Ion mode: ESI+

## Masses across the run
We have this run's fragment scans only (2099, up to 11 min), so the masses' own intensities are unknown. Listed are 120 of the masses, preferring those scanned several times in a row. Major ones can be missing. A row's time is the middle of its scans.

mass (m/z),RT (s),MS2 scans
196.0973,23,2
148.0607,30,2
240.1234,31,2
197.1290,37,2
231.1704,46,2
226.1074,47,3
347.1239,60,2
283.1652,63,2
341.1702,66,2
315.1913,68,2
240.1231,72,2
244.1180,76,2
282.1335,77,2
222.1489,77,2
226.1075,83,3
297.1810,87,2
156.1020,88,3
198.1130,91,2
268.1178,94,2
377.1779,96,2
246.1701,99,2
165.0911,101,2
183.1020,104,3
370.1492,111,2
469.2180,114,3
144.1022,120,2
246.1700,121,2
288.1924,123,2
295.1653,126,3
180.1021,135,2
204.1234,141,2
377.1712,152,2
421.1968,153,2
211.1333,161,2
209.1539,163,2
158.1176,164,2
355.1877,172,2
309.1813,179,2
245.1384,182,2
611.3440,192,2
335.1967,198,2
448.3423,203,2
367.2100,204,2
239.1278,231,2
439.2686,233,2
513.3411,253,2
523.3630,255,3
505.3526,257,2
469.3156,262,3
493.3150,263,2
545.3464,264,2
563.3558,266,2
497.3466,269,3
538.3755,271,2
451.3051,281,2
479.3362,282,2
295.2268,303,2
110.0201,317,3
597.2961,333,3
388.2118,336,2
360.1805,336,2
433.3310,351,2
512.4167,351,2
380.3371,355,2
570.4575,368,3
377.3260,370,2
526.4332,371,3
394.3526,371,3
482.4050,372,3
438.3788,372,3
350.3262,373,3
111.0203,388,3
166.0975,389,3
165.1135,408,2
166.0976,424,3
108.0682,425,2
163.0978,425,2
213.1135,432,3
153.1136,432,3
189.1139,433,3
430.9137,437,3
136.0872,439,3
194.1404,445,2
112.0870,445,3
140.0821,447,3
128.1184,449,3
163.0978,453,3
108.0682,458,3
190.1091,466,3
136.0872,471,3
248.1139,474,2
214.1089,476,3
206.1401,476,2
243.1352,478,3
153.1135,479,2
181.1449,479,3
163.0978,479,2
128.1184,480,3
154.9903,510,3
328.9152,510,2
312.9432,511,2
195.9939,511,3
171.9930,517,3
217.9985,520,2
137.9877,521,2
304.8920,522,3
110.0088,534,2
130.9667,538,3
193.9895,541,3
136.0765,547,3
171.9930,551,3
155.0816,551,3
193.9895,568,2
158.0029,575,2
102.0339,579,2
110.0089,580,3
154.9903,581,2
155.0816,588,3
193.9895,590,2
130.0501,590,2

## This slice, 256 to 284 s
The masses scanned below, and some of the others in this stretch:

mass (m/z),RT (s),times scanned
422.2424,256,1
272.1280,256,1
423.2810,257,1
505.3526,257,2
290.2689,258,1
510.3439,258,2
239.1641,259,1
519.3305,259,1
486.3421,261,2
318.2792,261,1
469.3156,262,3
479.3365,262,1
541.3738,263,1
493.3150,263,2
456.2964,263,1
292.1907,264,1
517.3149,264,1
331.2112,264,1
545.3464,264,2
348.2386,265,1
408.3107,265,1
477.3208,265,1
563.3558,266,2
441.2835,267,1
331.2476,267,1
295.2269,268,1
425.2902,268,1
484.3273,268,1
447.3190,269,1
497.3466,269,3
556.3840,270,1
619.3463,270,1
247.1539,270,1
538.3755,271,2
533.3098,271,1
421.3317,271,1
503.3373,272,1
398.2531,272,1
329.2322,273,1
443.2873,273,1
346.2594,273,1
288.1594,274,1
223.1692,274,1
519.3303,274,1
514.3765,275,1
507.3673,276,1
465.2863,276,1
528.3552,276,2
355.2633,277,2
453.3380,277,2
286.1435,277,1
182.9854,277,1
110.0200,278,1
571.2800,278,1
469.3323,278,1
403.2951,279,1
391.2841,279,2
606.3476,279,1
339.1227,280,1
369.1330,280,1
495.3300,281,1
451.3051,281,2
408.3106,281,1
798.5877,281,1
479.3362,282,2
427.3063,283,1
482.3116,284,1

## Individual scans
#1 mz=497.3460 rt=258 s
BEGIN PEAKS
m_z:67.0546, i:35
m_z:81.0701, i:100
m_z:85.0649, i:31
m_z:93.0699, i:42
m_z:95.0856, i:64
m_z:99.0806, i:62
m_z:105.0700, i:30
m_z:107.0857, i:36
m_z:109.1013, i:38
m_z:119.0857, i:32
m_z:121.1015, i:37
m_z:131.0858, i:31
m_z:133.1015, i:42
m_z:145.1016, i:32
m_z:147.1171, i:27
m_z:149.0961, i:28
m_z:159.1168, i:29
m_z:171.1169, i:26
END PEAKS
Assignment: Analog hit: Panuosterone | CC(C)C(C)(O)CC(O)C(C)(O)C1CCC2(O)C3=CC(=O)C4CC(O)C(O)CC4(C)C3CCC12C | [M+H]+ | delta +2.0157 | +H2. Likely C28H48O7, observed as [M+H]+. The scaffold is a hypothesis.
Peak assignments: m/z 67.0546 C5H7+ | m/z 81.0701 C6H9+ | m/z 93.0699 C7H9+ | m/z 95.0856 C7H11+ | m/z 99.0806 C6H11O+ | m/z 105.0700 C8H9+ | m/z 107.0857 C8H11+ | m/z 109.1013 C8H13+ | m/z 119.0857 C9H11+ | m/z 121.1015 C9H13+ | m/z 131.0858 C10H11+ | m/z 133.1015 C10H13+ | m/z 145.1016 C11H13+ | m/z 147.1171 C11H15+ | m/z 149.0961 C10H13O+ | m/z 159.1168 C12H15+ | m/z 171.1169 C13H15+

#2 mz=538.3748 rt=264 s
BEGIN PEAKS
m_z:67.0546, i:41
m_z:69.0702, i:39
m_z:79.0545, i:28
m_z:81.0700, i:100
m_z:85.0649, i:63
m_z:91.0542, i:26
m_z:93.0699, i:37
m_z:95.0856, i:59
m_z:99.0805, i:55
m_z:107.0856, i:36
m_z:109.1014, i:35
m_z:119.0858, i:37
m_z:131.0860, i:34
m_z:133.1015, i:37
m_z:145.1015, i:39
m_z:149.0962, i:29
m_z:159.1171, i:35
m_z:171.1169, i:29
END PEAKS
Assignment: Candidate ion formulas, none certain: C30H52NO7+, score 0.81. Top candidate: [M+H]+ of C30H51NO7. Under C30H52NO7+: peaks explained: 171.1169 C13H15+, 159.1171 C12H15+, 149.0962 C10H13O+, 145.1015 C11H13+, 133.1015 C10H13+, 131.0860 C10H11+, 119.0858 C9H11+, 109.1014 C8H13+, 107.0856 C8H11+, 99.0805 C6H11O+, 95.0856 C7H11+, 93.0699 C7H9+, 91.0542 C7H7+, 85.0649 C5H9O+, 81.0700 C6H9+, 79.0545 C6H7+, 69.0702 C5H9+, 67.0546 C5H7+.

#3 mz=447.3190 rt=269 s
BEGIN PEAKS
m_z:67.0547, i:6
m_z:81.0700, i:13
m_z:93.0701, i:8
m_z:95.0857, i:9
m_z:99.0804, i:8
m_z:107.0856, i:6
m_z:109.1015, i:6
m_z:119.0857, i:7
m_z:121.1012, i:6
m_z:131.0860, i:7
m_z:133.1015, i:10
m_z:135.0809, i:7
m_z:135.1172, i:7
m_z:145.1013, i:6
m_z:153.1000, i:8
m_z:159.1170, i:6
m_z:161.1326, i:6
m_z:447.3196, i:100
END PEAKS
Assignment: Best ion formula, uncertain: C24H44N2NaO4+. This ion alone may not settle the call. Estimated probability 0.69.
Peak assignments: m/z 67.0547 C5H7+ | m/z 81.0700 C6H9+ | m/z 93.0701 C7H9+ | m/z 95.0857 C7H11+ | m/z 99.0804 C6H11O+ | m/z 107.0856 C8H11+ | m/z 109.1015 C8H13+ | m/z 119.0857 C9H11+ | m/z 121.1012 C9H13+ | m/z 131.0860 C10H11+ | m/z 133.1015 C10H13+ | m/z 135.0809 C9H11O+ | m/z 135.1172 C10H15+ | m/z 145.1013 C11H13+ | m/z 153.1000 C6H14N2NaO+ | m/z 159.1170 C12H15+ | m/z 161.1326 C12H17+ | m/z 447.3196 precursor

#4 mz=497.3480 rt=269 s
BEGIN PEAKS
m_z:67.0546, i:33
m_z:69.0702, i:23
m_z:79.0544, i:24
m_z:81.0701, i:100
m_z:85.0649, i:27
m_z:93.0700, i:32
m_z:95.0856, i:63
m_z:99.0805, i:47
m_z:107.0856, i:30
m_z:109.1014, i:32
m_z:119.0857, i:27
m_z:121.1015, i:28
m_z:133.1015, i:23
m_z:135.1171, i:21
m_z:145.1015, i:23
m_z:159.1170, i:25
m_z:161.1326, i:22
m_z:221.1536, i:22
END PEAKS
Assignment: Best ion formula, uncertain: C28H49O7+. This ion alone may not settle the call. Estimated probability 0.63.
Peak assignments: m/z 67.0546 C5H7+ | m/z 69.0702 C5H9+ | m/z 79.0544 C6H7+ | m/z 81.0701 C6H9+ | m/z 85.0649 C5H9O+ | m/z 93.0700 C7H9+ | m/z 95.0856 C7H11+ | m/z 99.0805 C6H11O+ | m/z 107.0856 C8H11+ | m/z 109.1014 C8H13+ | m/z 119.0857 C9H11+ | m/z 121.1015 C9H13+ | m/z 133.1015 C10H13+ | m/z 135.1171 C10H15+ | m/z 145.1015 C11H13+ | m/z 159.1170 C12H15+ | m/z 161.1326 C12H17+ | m/z 221.1536 C14H21O2+

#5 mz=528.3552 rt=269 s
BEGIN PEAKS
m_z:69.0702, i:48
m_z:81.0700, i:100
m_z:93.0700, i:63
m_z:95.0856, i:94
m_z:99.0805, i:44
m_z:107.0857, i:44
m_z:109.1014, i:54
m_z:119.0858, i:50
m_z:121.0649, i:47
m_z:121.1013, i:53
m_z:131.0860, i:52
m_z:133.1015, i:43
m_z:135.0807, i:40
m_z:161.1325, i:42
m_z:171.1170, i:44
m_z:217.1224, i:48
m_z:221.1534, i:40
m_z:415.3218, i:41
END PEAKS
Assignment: Low-mass fragments fit 171.1170 C13H15+, 161.1325 C12H17+, 135.0807 C9H11O+, 133.1015 C10H13+, 131.0860 C10H11+, 121.1013 C9H13+, 121.0649 C8H9O+, 119.0858 C9H11+, 109.1014 C8H13+, 107.0857 C8H11+, 99.0805 C6H11O+, 95.0856 C7H11+, 93.0700 C7H9+, 81.0700 C6H9+, 69.0702 C5H9+. Candidate ion formulas, none certain: C28H50NO8+, score 0.17.

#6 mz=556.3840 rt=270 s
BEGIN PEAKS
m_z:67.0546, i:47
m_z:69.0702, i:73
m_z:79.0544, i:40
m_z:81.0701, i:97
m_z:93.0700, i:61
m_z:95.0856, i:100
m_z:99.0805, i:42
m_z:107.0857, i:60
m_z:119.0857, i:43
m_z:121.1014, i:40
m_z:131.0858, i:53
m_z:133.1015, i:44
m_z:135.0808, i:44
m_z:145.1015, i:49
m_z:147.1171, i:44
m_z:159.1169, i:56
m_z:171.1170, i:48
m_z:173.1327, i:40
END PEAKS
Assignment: C30H54NO8+; most likely C30H50O8 as [M+NH4]+. No structure assigned. Estimated probability 0.72.
Chance of each structure for C30H50O8 [M+NH4]+: CCC(O)C(C)C1OC1CC(C)C=CC=C(C)C1OC(=O)CC(O)CCC(C)(O)C(OC(C)=O)CCC1C 9% | 5-O-mycarosyltylactone, CCC1CC(C)C(=O)C=CC(C)=CC(C)C(CC)OC(=O)CC(O)C(C)C1OC1CC(C)(O)C(O)C(C)O1 4% | other 87%
Peak assignments: m/z 67.0546 C5H7+ | m/z 69.0702 C5H9+ | m/z 79.0544 C6H7+ | m/z 81.0701 C6H9+ | m/z 93.0700 C7H9+ | m/z 95.0856 C7H11+ | m/z 99.0805 C6H11O+ | m/z 107.0857 C8H11+ | m/z 119.0857 C9H11+ | m/z 121.1014 C9H13+ | m/z 131.0858 C10H11+ | m/z 133.1015 C10H13+ | m/z 135.0808 C9H11O+ | m/z 145.1015 C11H13+ | m/z 147.1171 C11H15+ | m/z 159.1169 C12H15+ | m/z 171.1170 C13H15+ | m/z 173.1327 C13H17+

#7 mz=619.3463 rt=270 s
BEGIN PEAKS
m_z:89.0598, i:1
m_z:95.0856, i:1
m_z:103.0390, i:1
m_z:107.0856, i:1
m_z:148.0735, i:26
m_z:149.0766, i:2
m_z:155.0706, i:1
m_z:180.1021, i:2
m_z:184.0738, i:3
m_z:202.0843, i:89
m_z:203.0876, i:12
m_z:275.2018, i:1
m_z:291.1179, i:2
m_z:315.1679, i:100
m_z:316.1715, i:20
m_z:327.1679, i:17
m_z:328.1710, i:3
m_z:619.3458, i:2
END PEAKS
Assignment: [M+Na]+ of C33H48N4O6, probably Stercobilinogen, CCC1C(=O)NC(Cc2[nH]c(Cc3[nH]c(CC4NC(=O)C(C)C4CC)c(C)c3CCC(=O)O)c(CCC(=O)O)c2C)C1C. Estimated probability 0.77.
Chance of each structure for C33H48N4O6 [M+Na]+: Stercobilinogen, CCC1C(=O)NC(Cc2[nH]c(Cc3[nH]c(CC4NC(=O)C(C)C4CC)c(C)c3CCC(=O)O)c(CCC(=O)O)c2C)C1C 77% | other 23%
Peak assignments: m/z 148.0735 C7H11NNaO+ | m/z 202.0843 C10H13NNaO2+ | m/z 619.3458 precursor

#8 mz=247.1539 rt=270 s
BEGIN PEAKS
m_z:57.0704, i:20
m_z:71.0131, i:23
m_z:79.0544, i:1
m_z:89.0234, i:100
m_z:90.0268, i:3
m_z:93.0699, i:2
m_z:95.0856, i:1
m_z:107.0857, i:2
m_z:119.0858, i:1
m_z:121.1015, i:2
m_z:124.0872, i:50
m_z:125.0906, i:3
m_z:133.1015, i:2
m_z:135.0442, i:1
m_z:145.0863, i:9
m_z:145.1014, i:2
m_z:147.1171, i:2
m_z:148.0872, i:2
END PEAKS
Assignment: Tentatively dibutyl (s)-malate, CCCCOC(=O)CC(O)C(=O)OCCCC (C12H22O5, [M+H]+). Estimated probability 0.67. Class: Hydroxy acids and derivatives.
Chance of each structure for C12H22O5 [M+H]+: dibutyl (s)-malate, CCCCOC(=O)CC(O)C(=O)OCCCC 67% | other 33%
Peak assignments: m/z 57.0704 C4H9+ | m/z 71.0131 C3H3O2+ | m/z 89.0234 C3H5O3+ | m/z 145.0863 C7H13O3+

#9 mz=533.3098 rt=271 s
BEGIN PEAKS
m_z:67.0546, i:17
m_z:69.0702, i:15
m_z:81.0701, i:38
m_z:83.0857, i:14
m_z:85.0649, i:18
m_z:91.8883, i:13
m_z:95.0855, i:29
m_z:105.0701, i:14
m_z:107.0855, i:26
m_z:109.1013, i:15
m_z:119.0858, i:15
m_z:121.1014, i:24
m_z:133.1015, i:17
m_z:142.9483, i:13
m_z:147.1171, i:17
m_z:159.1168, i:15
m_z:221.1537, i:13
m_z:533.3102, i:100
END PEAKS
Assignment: Low-mass fragments fit 159.1168 C12H15+, 147.1171 C11H15+, 133.1015 C10H13+, 121.1014 C9H13+, 119.0858 C9H11+, 109.1013 C8H13+, 107.0855 C8H11+, 105.0701 C8H9+, 95.0855 C7H11+, 85.0649 C5H9O+, 83.0857 C6H11+, 81.0701 C6H9+, 69.0702 C5H9+, 67.0546 C5H7+. Candidate ion formulas, none certain: C30H45O8+, score 0.23; C28H46NaO8+, score 0.11.

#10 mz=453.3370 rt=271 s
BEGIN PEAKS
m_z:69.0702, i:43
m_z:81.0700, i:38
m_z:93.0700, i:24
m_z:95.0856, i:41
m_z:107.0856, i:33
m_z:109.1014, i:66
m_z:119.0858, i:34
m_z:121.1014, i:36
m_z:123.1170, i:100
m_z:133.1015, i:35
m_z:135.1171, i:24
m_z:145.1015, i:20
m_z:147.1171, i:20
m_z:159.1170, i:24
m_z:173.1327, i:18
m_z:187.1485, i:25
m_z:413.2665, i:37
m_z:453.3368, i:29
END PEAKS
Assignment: The ion is C30H45O3+. Estimated probability 1.00. Class: Prenol lipids.
Peak assignments: m/z 69.0702 C5H9+ | m/z 81.0700 C6H9+ | m/z 93.0700 C7H9+ | m/z 95.0856 C7H11+ | m/z 107.0856 C8H11+ | m/z 109.1014 C8H13+ | m/z 119.0858 C9H11+ | m/z 121.1014 C9H13+ | m/z 123.1170 C9H15+ | m/z 133.1015 C10H13+ | m/z 135.1171 C10H15+ | m/z 145.1015 C11H13+ | m/z 147.1171 C11H15+ | m/z 159.1170 C12H15+ | m/z 173.1327 C13H17+ | m/z 187.1485 C14H19+ | m/z 453.3368 precursor

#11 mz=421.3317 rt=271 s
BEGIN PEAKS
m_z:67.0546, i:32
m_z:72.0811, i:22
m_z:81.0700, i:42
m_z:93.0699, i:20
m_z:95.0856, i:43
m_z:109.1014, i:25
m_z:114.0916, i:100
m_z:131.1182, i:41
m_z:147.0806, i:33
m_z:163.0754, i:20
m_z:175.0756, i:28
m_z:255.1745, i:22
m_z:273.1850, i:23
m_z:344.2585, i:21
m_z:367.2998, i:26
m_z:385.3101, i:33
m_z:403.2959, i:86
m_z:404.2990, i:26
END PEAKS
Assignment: Precursor loses 2 H2O to 385.3101, 3 H2O to 367.2998. Low-mass fragments fit 131.1182 C6H15N2O+, 114.0916 C6H12NO+, 109.1014 C8H13+, 95.0856 C7H11+, 93.0699 C7H9+, 81.0700 C6H9+, 72.0811 C4H10N+, 67.0546 C5H7+.

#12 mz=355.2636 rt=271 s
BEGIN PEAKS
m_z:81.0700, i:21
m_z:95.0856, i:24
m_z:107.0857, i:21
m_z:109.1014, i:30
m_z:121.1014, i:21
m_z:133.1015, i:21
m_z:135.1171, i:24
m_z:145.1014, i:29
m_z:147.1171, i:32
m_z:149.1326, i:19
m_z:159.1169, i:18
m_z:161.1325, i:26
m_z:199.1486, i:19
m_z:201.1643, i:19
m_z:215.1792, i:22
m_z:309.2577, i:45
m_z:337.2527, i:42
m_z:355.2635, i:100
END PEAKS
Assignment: The ion is C24H35O2+. Estimated probability 1.00.
Peak assignments: m/z 81.0700 C6H9+ | m/z 95.0856 C7H11+ | m/z 107.0857 C8H11+ | m/z 109.1014 C8H13+ | m/z 121.1014 C9H13+ | m/z 133.1015 C10H13+ | m/z 135.1171 C10H15+ | m/z 145.1014 C11H13+ | m/z 147.1171 C11H15+ | m/z 149.1326 C11H17+ | m/z 159.1169 C12H15+ | m/z 161.1325 C12H17+ | m/z 199.1486 C15H19+ | m/z 201.1643 C15H21+ | m/z 215.1792 C16H23+ | m/z 309.2577 C23H33+ | m/z 337.2527 C24H33O+ | m/z 355.2635 precursor

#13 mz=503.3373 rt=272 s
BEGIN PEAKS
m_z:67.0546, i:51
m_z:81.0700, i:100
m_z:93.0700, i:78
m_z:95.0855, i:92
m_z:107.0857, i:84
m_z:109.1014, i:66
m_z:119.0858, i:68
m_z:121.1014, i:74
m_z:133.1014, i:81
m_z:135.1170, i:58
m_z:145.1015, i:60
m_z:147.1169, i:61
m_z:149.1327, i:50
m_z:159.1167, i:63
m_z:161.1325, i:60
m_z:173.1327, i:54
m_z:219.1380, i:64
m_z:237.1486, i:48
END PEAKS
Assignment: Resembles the [M+H]+ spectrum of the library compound (CC1(C(=O)O)CCC2(C)CCC3(C)C(=C2C1)CC(=O)C1C2(C)CCC(=O)C(C)(C)C2CCC13C, m/z 469.3312); the precursor differs by +H2O2. Ion C30H47O6+, neutral C30H46O6. Treat the relationship as a lead only.
Peak assignments: m/z 67.0546 C5H7+ | m/z 81.0700 C6H9+ | m/z 93.0700 C7H9+ | m/z 95.0855 C7H11+ | m/z 107.0857 C8H11+ | m/z 109.1014 C8H13+ | m/z 119.0858 C9H11+ | m/z 121.1014 C9H13+ | m/z 133.1014 C10H13+ | m/z 135.1170 C10H15+ | m/z 145.1015 C11H13+ | m/z 147.1169 C11H15+ | m/z 149.1327 C11H17+ | m/z 159.1167 C12H15+ | m/z 161.1325 C12H17+ | m/z 173.1327 C13H17+

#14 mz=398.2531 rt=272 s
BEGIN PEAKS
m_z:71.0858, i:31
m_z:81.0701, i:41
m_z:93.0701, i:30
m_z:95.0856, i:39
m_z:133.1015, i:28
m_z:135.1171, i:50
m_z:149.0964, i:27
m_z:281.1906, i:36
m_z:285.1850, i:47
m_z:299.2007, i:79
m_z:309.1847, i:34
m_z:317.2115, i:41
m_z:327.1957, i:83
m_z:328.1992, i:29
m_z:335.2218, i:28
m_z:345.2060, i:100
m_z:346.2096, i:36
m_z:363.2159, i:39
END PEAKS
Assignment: C21H36NO6+; most likely C21H32O6 as [M+NH4]+. No structure assigned. Estimated probability 0.93.
Peak assignments: m/z 71.0858 C5H11+ | m/z 81.0701 C6H9+ | m/z 93.0701 C7H9+ | m/z 95.0856 C7H11+ | m/z 133.1015 C10H13+ | m/z 135.1171 C10H15+ | m/z 149.0964 C10H13O+ | m/z 281.1906 C20H25O+ | m/z 285.1850 C19H25O2+ | m/z 299.2007 C20H27O2+ | m/z 309.1847 C21H25O2+ | m/z 317.2115 C20H29O3+ | m/z 327.1957 C21H27O3+ | m/z 335.2218 C20H31O4+ | m/z 345.2060 C21H29O4+ | m/z 363.2159 C21H31O5+

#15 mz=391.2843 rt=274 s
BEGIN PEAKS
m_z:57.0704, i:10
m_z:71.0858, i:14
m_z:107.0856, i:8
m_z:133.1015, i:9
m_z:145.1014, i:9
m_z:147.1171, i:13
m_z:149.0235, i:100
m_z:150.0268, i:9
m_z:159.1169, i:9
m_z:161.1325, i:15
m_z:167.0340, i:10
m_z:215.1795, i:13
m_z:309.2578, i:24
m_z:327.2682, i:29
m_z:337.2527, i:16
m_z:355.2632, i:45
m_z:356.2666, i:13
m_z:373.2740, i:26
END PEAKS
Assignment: The ion is C24H39O4+. Estimated probability 1.00. Class: Steroids and steroid derivatives.
Peak assignments: m/z 57.0704 C4H9+ | m/z 71.0858 C5H11+ | m/z 107.0856 C8H11+ | m/z 133.1015 C10H13+ | m/z 145.1014 C11H13+ | m/z 147.1171 C11H15+ | m/z 149.0235 C8H5O3+ | m/z 159.1169 C12H15+ | m/z 161.1325 C12H17+ | m/z 167.0340 C8H7O4+ | m/z 215.1795 C16H23+ | m/z 309.2578 C23H33+ | m/z 327.2682 C23H35O+ | m/z 337.2527 C24H33O+ | m/z 355.2632 C24H35O2+ | m/z 373.2740 C24H37O3+

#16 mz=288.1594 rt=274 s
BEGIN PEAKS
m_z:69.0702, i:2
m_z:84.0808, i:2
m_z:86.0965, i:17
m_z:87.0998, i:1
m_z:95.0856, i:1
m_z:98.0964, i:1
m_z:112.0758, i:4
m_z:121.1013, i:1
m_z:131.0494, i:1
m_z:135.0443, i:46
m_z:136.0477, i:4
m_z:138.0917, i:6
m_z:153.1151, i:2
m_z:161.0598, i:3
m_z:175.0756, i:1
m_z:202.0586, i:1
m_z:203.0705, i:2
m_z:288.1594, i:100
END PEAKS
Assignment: [M+H]+ of Piperanine (C17H21NO3); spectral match. O=C(C=CCCc1ccc2c(c1)OCO2)N1CCCCC1.
Peak assignments: m/z 69.0702 C5H9+ | m/z 84.0808 C5H10N+ tetrahydropyridinium (piperidine type) | m/z 86.0965 C5H12N+ (*N1CCCCC1) | m/z 98.0964 C6H12N+ | m/z 112.0758 C6H10NO+ (*C(=O)N1CCCCC1) | m/z 131.0494 C9H7O+ | m/z 135.0443 C8H7O2+ methylenedioxybenzyl or methoxybenzoyl | m/z 138.0917 C8H12NO+ (*C=CC(=O)N1CCCCC1) | m/z 161.0598 C10H9O2+ | m/z 175.0756 C11H11O2+ (*C=CCCc1ccc2c(c1)OCO2) | m/z 203.0705 C12H11O3+ (*C(=O)C=CCCc1ccc2c(c1)OCO2) | m/z 288.1594 precursor

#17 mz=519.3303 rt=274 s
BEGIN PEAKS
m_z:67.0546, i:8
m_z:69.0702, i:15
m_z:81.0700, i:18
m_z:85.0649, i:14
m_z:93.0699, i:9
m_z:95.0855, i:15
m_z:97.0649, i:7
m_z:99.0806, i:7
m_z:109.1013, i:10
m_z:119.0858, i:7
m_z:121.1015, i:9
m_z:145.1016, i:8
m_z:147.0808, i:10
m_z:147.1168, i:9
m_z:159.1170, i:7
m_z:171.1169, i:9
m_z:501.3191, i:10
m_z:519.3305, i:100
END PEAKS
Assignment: Best ion formula, uncertain: C30H47O7+. Estimated probability 0.68.
Chance of each structure for C30H46O7 [M+H]+: Cucurbitacin F, CC(C)(O)C=CC(=O)C(C)(O)C1C(O)CC2(C)C3CC=C4C(CC(O)C(O)C4(C)C)C3(C)C(=O)CC12C 10% | other 90%
Peak assignments: m/z 67.0546 C5H7+ | m/z 69.0702 C5H9+ | m/z 81.0700 C6H9+ | m/z 85.0649 C5H9O+ | m/z 93.0699 C7H9+ | m/z 95.0855 C7H11+ | m/z 97.0649 C6H9O+ | m/z 99.0806 C6H11O+ | m/z 109.1013 C8H13+ | m/z 119.0858 C9H11+ | m/z 121.1015 C9H13+ | m/z 145.1016 C11H13+ | m/z 147.0808 C10H11O+ | m/z 147.1168 C11H15+ | m/z 159.1170 C12H15+ | m/z 171.1169 C13H15+ | m/z 519.3305 precursor

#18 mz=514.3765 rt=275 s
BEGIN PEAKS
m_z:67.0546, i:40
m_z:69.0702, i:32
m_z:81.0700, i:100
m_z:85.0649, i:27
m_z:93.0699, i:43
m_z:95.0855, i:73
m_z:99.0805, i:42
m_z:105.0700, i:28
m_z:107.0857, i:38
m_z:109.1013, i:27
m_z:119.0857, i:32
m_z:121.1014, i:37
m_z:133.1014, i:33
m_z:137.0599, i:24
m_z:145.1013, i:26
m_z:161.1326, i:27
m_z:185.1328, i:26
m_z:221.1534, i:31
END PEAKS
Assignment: Low-mass fragments fit 161.1326 C12H17+, 145.1013 C11H13+, 133.1014 C10H13+, 121.1014 C9H13+, 119.0857 C9H11+, 109.1013 C8H13+, 107.0857 C8H11+, 105.0700 C8H9+, 99.0805 C6H11O+, 95.0855 C7H11+, 93.0699 C7H9+, 85.0649 C5H9O+, 81.0700 C6H9+, 69.0702 C5H9+, 67.0546 C5H7+.

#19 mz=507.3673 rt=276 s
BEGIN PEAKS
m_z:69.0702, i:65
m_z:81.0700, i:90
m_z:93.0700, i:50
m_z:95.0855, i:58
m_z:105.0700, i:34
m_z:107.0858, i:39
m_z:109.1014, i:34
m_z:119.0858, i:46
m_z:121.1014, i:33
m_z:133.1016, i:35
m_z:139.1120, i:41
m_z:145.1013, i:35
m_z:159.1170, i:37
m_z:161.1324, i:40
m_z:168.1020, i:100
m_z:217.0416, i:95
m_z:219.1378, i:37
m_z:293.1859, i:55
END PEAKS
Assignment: The ion is C30H51O6+. Estimated probability 1.00.
Peak assignments: m/z 69.0702 C5H9+ | m/z 81.0700 C6H9+ | m/z 93.0700 C7H9+ | m/z 95.0855 C7H11+ | m/z 105.0700 C8H9+ | m/z 107.0858 C8H11+ | m/z 109.1014 C8H13+ | m/z 119.0858 C9H11+ | m/z 121.1014 C9H13+ | m/z 133.1016 C10H13+ | m/z 139.1120 C9H15O+ | m/z 145.1013 C11H13+ | m/z 159.1170 C12H15+ | m/z 161.1324 C12H17+ | m/z 219.1378 C14H19O2+

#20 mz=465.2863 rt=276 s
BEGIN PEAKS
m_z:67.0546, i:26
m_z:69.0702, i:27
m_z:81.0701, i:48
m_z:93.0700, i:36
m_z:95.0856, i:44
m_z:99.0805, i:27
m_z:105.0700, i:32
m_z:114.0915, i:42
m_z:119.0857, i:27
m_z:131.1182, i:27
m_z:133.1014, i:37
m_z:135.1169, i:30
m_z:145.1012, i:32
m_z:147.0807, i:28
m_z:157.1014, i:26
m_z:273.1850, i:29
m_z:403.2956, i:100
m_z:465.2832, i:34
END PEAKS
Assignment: Low-mass fragments fit 157.1014 C12H13+, 145.1012 C11H13+, 135.1169 C10H15+, 133.1014 C10H13+, 131.1182 C6H15N2O+, 119.0857 C9H11+, 114.0915 C6H12NO+, 105.0700 C8H9+, 99.0805 C6H11O+, 95.0856 C7H11+, 93.0700 C7H9+, 81.0701 C6H9+, 69.0702 C5H9+, 67.0546 C5H7+.

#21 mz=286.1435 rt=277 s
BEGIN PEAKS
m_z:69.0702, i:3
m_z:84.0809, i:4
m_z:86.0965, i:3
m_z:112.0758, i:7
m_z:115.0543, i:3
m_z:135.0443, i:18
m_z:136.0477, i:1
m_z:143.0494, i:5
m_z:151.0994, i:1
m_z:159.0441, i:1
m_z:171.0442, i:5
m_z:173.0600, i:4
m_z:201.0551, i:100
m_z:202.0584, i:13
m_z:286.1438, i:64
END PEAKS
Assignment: Level 2: Piperine | C17H19NO3 | [M+H]+ | O=C(C=CC=Cc1ccc2c(c1)OCO2)N1CCCCC1.
Peak assignments: m/z 69.0702 C5H9+ | m/z 84.0809 C5H10N+ tetrahydropyridinium (piperidine type) | m/z 86.0965 C5H12N+ (*N1CCCCC1) | m/z 112.0758 C6H10NO+ (*C(=O)N1CCCCC1) | m/z 115.0543 C9H7+ | m/z 135.0443 C8H7O2+ | m/z 143.0494 C10H7O+ | m/z 159.0441 C10H7O2+ | m/z 171.0442 C11H7O2+ | m/z 173.0600 C11H9O2+ (*C=CC=Cc1ccc2c(c1)OCO2) | m/z 201.0551 C12H9O3+ (*C(=O)C=CC=Cc1ccc2c(c1)OCO2) | m/z 286.1438 precursor

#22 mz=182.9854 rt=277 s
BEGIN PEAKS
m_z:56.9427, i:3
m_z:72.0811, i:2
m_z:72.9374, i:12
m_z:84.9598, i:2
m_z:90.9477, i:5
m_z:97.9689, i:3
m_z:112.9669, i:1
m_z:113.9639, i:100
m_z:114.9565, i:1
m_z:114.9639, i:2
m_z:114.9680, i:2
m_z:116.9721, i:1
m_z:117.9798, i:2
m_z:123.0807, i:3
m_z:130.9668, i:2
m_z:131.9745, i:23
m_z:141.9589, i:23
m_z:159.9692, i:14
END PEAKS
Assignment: Likely inorganic or metal-containing ion. Estimated probability 0.80.

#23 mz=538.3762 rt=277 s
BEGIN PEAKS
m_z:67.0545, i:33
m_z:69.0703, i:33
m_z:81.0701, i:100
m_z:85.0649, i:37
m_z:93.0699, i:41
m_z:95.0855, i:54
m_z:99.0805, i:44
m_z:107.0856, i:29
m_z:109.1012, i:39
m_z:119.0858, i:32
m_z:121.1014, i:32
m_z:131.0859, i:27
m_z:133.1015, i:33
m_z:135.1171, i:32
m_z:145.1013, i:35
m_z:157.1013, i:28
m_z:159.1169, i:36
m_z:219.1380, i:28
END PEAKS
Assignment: Low-mass fragments fit 159.1169 C12H15+, 157.1013 C12H13+, 145.1013 C11H13+, 135.1171 C10H15+, 133.1015 C10H13+, 131.0859 C10H11+, 121.1014 C9H13+, 119.0858 C9H11+, 109.1012 C8H13+, 107.0856 C8H11+, 99.0805 C6H11O+, 95.0855 C7H11+, 93.0699 C7H9+, 85.0649 C5H9O+, 81.0701 C6H9+, 69.0703 C5H9+, 67.0545 C5H7+. Candidate ion formulas, none certain: C30H52NO7+, score 0.24.

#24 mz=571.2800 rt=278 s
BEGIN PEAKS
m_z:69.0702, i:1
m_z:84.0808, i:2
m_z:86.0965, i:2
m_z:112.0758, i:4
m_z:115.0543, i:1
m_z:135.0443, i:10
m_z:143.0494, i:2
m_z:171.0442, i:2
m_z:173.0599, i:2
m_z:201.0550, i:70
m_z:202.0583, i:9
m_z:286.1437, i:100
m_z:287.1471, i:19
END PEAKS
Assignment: Appears at about the same time as scan 21, and together they fit one molecule, C17H19NO3, as [M+H]+ there and [2M+H]+ here. That would make the ion C34H39N2O6+.
Peak assignments: m/z 112.0758 C6H10NO+ | m/z 135.0443 C8H7O2+ | m/z 201.0550 C12H9O3+ | m/z 286.1437 C17H20NO3+

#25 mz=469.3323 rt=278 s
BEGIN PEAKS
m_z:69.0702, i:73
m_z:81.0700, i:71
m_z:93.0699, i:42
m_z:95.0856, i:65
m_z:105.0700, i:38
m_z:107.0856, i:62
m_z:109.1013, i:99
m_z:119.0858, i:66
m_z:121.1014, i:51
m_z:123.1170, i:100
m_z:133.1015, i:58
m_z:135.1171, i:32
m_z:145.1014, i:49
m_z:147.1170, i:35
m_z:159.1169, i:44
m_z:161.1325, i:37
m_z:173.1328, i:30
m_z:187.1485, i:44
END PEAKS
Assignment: The ion is C30H45O4+. Estimated probability 1.00. Class: Prenol lipids.
Peak assignments: m/z 69.0702 C5H9+ | m/z 81.0700 C6H9+ | m/z 93.0699 C7H9+ | m/z 95.0856 C7H11+ | m/z 105.0700 C8H9+ | m/z 107.0856 C8H11+ | m/z 109.1013 C8H13+ | m/z 119.0858 C9H11+ | m/z 121.1014 C9H13+ | m/z 123.1170 C9H15+ | m/z 133.1015 C10H13+ | m/z 135.1171 C10H15+ | m/z 145.1014 C11H13+ | m/z 147.1170 C11H15+ | m/z 159.1169 C12H15+ | m/z 161.1325 C12H17+ | m/z 173.1328 C13H17+ | m/z 187.1485 C14H19+

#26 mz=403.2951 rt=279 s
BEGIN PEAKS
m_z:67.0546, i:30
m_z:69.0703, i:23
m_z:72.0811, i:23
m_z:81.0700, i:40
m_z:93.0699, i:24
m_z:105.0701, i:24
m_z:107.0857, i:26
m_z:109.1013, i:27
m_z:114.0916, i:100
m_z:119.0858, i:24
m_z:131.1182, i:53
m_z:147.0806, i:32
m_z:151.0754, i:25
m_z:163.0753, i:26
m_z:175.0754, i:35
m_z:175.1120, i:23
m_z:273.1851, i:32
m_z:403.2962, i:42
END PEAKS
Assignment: Best ion formula, uncertain: C24H39N2O3+. Estimated probability 0.52.
Peak assignments: m/z 67.0546 C5H7+ | m/z 69.0703 C5H9+ | m/z 72.0811 C4H10N+ | m/z 81.0700 C6H9+ | m/z 93.0699 C7H9+ | m/z 105.0701 C8H9+ | m/z 107.0857 C8H11+ | m/z 109.1013 C8H13+ | m/z 114.0916 C6H12NO+ | m/z 119.0858 C9H11+ | m/z 131.1182 C6H15N2O+ | m/z 147.0806 C10H11O+ | m/z 151.0754 C9H11O2+ | m/z 163.0753 C10H11O2+ | m/z 175.0754 C11H11O2+ | m/z 175.1120 C12H15O+ | m/z 273.1851 C18H25O2+ | m/z 403.2962 precursor

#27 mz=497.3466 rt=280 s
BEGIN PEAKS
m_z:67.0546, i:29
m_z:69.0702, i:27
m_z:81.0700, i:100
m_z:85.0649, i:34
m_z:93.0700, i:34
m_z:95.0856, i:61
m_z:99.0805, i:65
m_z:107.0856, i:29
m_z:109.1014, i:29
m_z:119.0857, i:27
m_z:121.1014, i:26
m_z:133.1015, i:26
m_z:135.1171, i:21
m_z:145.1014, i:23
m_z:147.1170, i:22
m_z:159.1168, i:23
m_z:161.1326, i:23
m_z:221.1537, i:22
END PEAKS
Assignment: Best ion formula, uncertain: C28H49O7+. This ion alone may not settle the call. Estimated probability 0.82.
Peak assignments: m/z 67.0546 C5H7+ | m/z 69.0702 C5H9+ | m/z 81.0700 C6H9+ | m/z 85.0649 C5H9O+ | m/z 93.0700 C7H9+ | m/z 95.0856 C7H11+ | m/z 99.0805 C6H11O+ | m/z 107.0856 C8H11+ | m/z 109.1014 C8H13+ | m/z 119.0857 C9H11+ | m/z 121.1014 C9H13+ | m/z 133.1015 C10H13+ | m/z 135.1171 C10H15+ | m/z 145.1014 C11H13+ | m/z 147.1170 C11H15+ | m/z 159.1168 C12H15+ | m/z 161.1326 C12H17+ | m/z 221.1537 C14H21O2+

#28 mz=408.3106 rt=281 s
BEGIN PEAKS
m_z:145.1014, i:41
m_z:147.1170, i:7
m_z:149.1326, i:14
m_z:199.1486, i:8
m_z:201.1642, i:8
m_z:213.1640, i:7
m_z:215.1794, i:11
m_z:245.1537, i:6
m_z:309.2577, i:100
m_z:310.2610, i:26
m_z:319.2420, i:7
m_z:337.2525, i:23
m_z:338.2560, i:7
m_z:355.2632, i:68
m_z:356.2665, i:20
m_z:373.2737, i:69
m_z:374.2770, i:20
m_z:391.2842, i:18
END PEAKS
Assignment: C24H38O4, [M+NH4]+: 12-Ketolithocholic acid or an isomer (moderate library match). CC(CCC(=O)O)C1CCC2C3CCC4CC(O)CCC4(C)C3CC(=O)C12C.
Peak assignments: m/z 145.1014 C11H13+ | m/z 147.1170 C11H15+ | m/z 149.1326 C11H17+ | m/z 199.1486 C15H19+ | m/z 201.1642 C15H21+ | m/z 213.1640 C16H21+ | m/z 215.1794 C16H23+ | m/z 309.2577 C23H33+ | m/z 337.2525 C24H33O+ | m/z 355.2632 C24H35O2+ | m/z 373.2737 C24H37O3+ | m/z 391.2842 C24H39O4+

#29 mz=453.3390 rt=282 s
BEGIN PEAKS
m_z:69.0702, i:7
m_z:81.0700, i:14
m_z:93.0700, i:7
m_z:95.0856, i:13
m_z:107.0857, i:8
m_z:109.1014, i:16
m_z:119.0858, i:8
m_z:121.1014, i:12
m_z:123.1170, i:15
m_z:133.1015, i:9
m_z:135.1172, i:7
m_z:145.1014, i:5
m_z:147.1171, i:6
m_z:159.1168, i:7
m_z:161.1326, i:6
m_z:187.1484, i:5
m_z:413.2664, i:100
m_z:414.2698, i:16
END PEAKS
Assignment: The ion is C30H45O3+. Much of the strong signal is not assigned to this ion.

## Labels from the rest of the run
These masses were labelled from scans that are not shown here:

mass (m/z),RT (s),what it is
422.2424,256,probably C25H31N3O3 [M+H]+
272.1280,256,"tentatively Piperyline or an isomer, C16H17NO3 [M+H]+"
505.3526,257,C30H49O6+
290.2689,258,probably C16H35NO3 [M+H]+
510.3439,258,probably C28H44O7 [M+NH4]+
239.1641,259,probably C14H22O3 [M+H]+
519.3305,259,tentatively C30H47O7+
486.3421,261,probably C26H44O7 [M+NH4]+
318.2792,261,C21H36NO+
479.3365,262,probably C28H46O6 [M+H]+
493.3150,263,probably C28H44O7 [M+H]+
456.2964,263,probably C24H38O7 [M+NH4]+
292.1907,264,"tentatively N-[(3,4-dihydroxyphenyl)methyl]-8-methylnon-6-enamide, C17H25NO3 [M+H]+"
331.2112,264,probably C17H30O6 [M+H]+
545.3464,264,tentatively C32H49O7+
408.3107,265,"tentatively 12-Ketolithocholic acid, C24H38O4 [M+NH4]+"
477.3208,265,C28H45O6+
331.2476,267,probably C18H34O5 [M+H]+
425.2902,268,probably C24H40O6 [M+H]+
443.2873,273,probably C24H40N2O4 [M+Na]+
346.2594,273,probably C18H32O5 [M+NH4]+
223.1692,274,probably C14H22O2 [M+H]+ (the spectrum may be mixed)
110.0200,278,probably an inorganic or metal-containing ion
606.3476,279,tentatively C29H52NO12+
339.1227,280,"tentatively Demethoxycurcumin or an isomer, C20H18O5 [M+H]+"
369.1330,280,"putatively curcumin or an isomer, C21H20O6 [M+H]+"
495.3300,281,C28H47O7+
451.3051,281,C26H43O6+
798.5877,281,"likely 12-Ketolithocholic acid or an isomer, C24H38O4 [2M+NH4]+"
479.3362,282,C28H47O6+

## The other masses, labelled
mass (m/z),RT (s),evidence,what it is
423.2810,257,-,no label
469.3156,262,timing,probably [M+H]+ of the molecule that gives 486.3421 (C26H44O7)
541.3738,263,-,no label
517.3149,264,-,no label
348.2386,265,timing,probably [M+NH4]+ of the molecule that gives 331.2112 (C17H30O6)
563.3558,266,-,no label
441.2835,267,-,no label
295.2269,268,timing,probably [M+H-2H2O]+ of the molecule that gives 331.2476 (C18H34O5)
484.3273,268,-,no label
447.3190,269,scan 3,tentatively C24H44N2NaO4+
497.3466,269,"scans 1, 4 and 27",probably C28H48O7 [M+H]+
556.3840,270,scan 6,probably C30H50O8 [M+NH4]+
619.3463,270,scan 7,"likely Stercobilinogen, C33H48N4O6 [M+Na]+"
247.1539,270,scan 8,"tentatively dibutyl (s)-malate, C12H22O5 [M+H]+, usually a lab contaminant"
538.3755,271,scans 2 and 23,no label
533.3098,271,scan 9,no label
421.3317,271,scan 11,no label
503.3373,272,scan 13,probably C30H46O6 [M+H]+
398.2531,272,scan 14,probably C21H32O6 [M+NH4]+
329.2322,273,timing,probably [M+H]+ of the molecule that gives 346.2594 (C18H32O5)
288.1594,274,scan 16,"putatively Piperanine, C17H21NO3 [M+H]+"
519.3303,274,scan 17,tentatively C30H47O7+
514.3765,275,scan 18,no label
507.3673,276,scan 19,C30H51O6+
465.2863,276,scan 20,no label
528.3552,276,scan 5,no label
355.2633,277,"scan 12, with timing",probably [M+H-2H2O]+ of the molecule that gives 798.5877 (likely 12-Ketolithocholic acid or an isomer)
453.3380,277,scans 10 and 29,C30H45O3+
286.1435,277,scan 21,"putatively Piperine, C17H19NO3 [M+H]+"
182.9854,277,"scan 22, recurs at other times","probably an inorganic or metal-containing ion (perhaps background, or a peak's tail)"
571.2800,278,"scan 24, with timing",probably [2M+H]+ of the molecule that gives 286.1435 (putatively Piperine)
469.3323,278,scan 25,C30H45O4+
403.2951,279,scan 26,tentatively C24H39N2O3+
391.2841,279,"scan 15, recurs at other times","C24H39O4+ (perhaps background, or a peak's tail)"
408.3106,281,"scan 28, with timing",probably [M+NH4]+ of the molecule that gives 798.5877 (likely 12-Ketolithocholic acid or an isomer)
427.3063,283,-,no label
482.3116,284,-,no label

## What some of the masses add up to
- At 261 s, 2 masses probably come from one molecule, C26H44O7: 486.3421 [M+NH4]+ and 469.3156 [M+H]+.
- At 264 s, 2 masses probably come from one molecule, C17H30O6: 331.2112 [M+H]+ and 348.2386 [M+NH4]+.
- At 267 s, 2 masses probably come from one molecule, C18H34O5: 331.2476 [M+H]+ and 295.2269 [M+H-2H2O]+.
- At 273 s, 2 masses probably come from one molecule, C18H32O5: 346.2594 [M+NH4]+ and 329.2322 [M+H]+.
- At 277 s, 2 masses probably come from one molecule, putatively Piperine (C17H19NO3): 286.1435 [M+H]+ and 571.2800 [2M+H]+.
- At 281 s, 3 masses probably come from one molecule, likely 12-Ketolithocholic acid or an isomer (C24H38O4): 798.5877 [2M+NH4]+, 408.3106 [M+NH4]+ and 355.2633 [M+H-2H2O]+.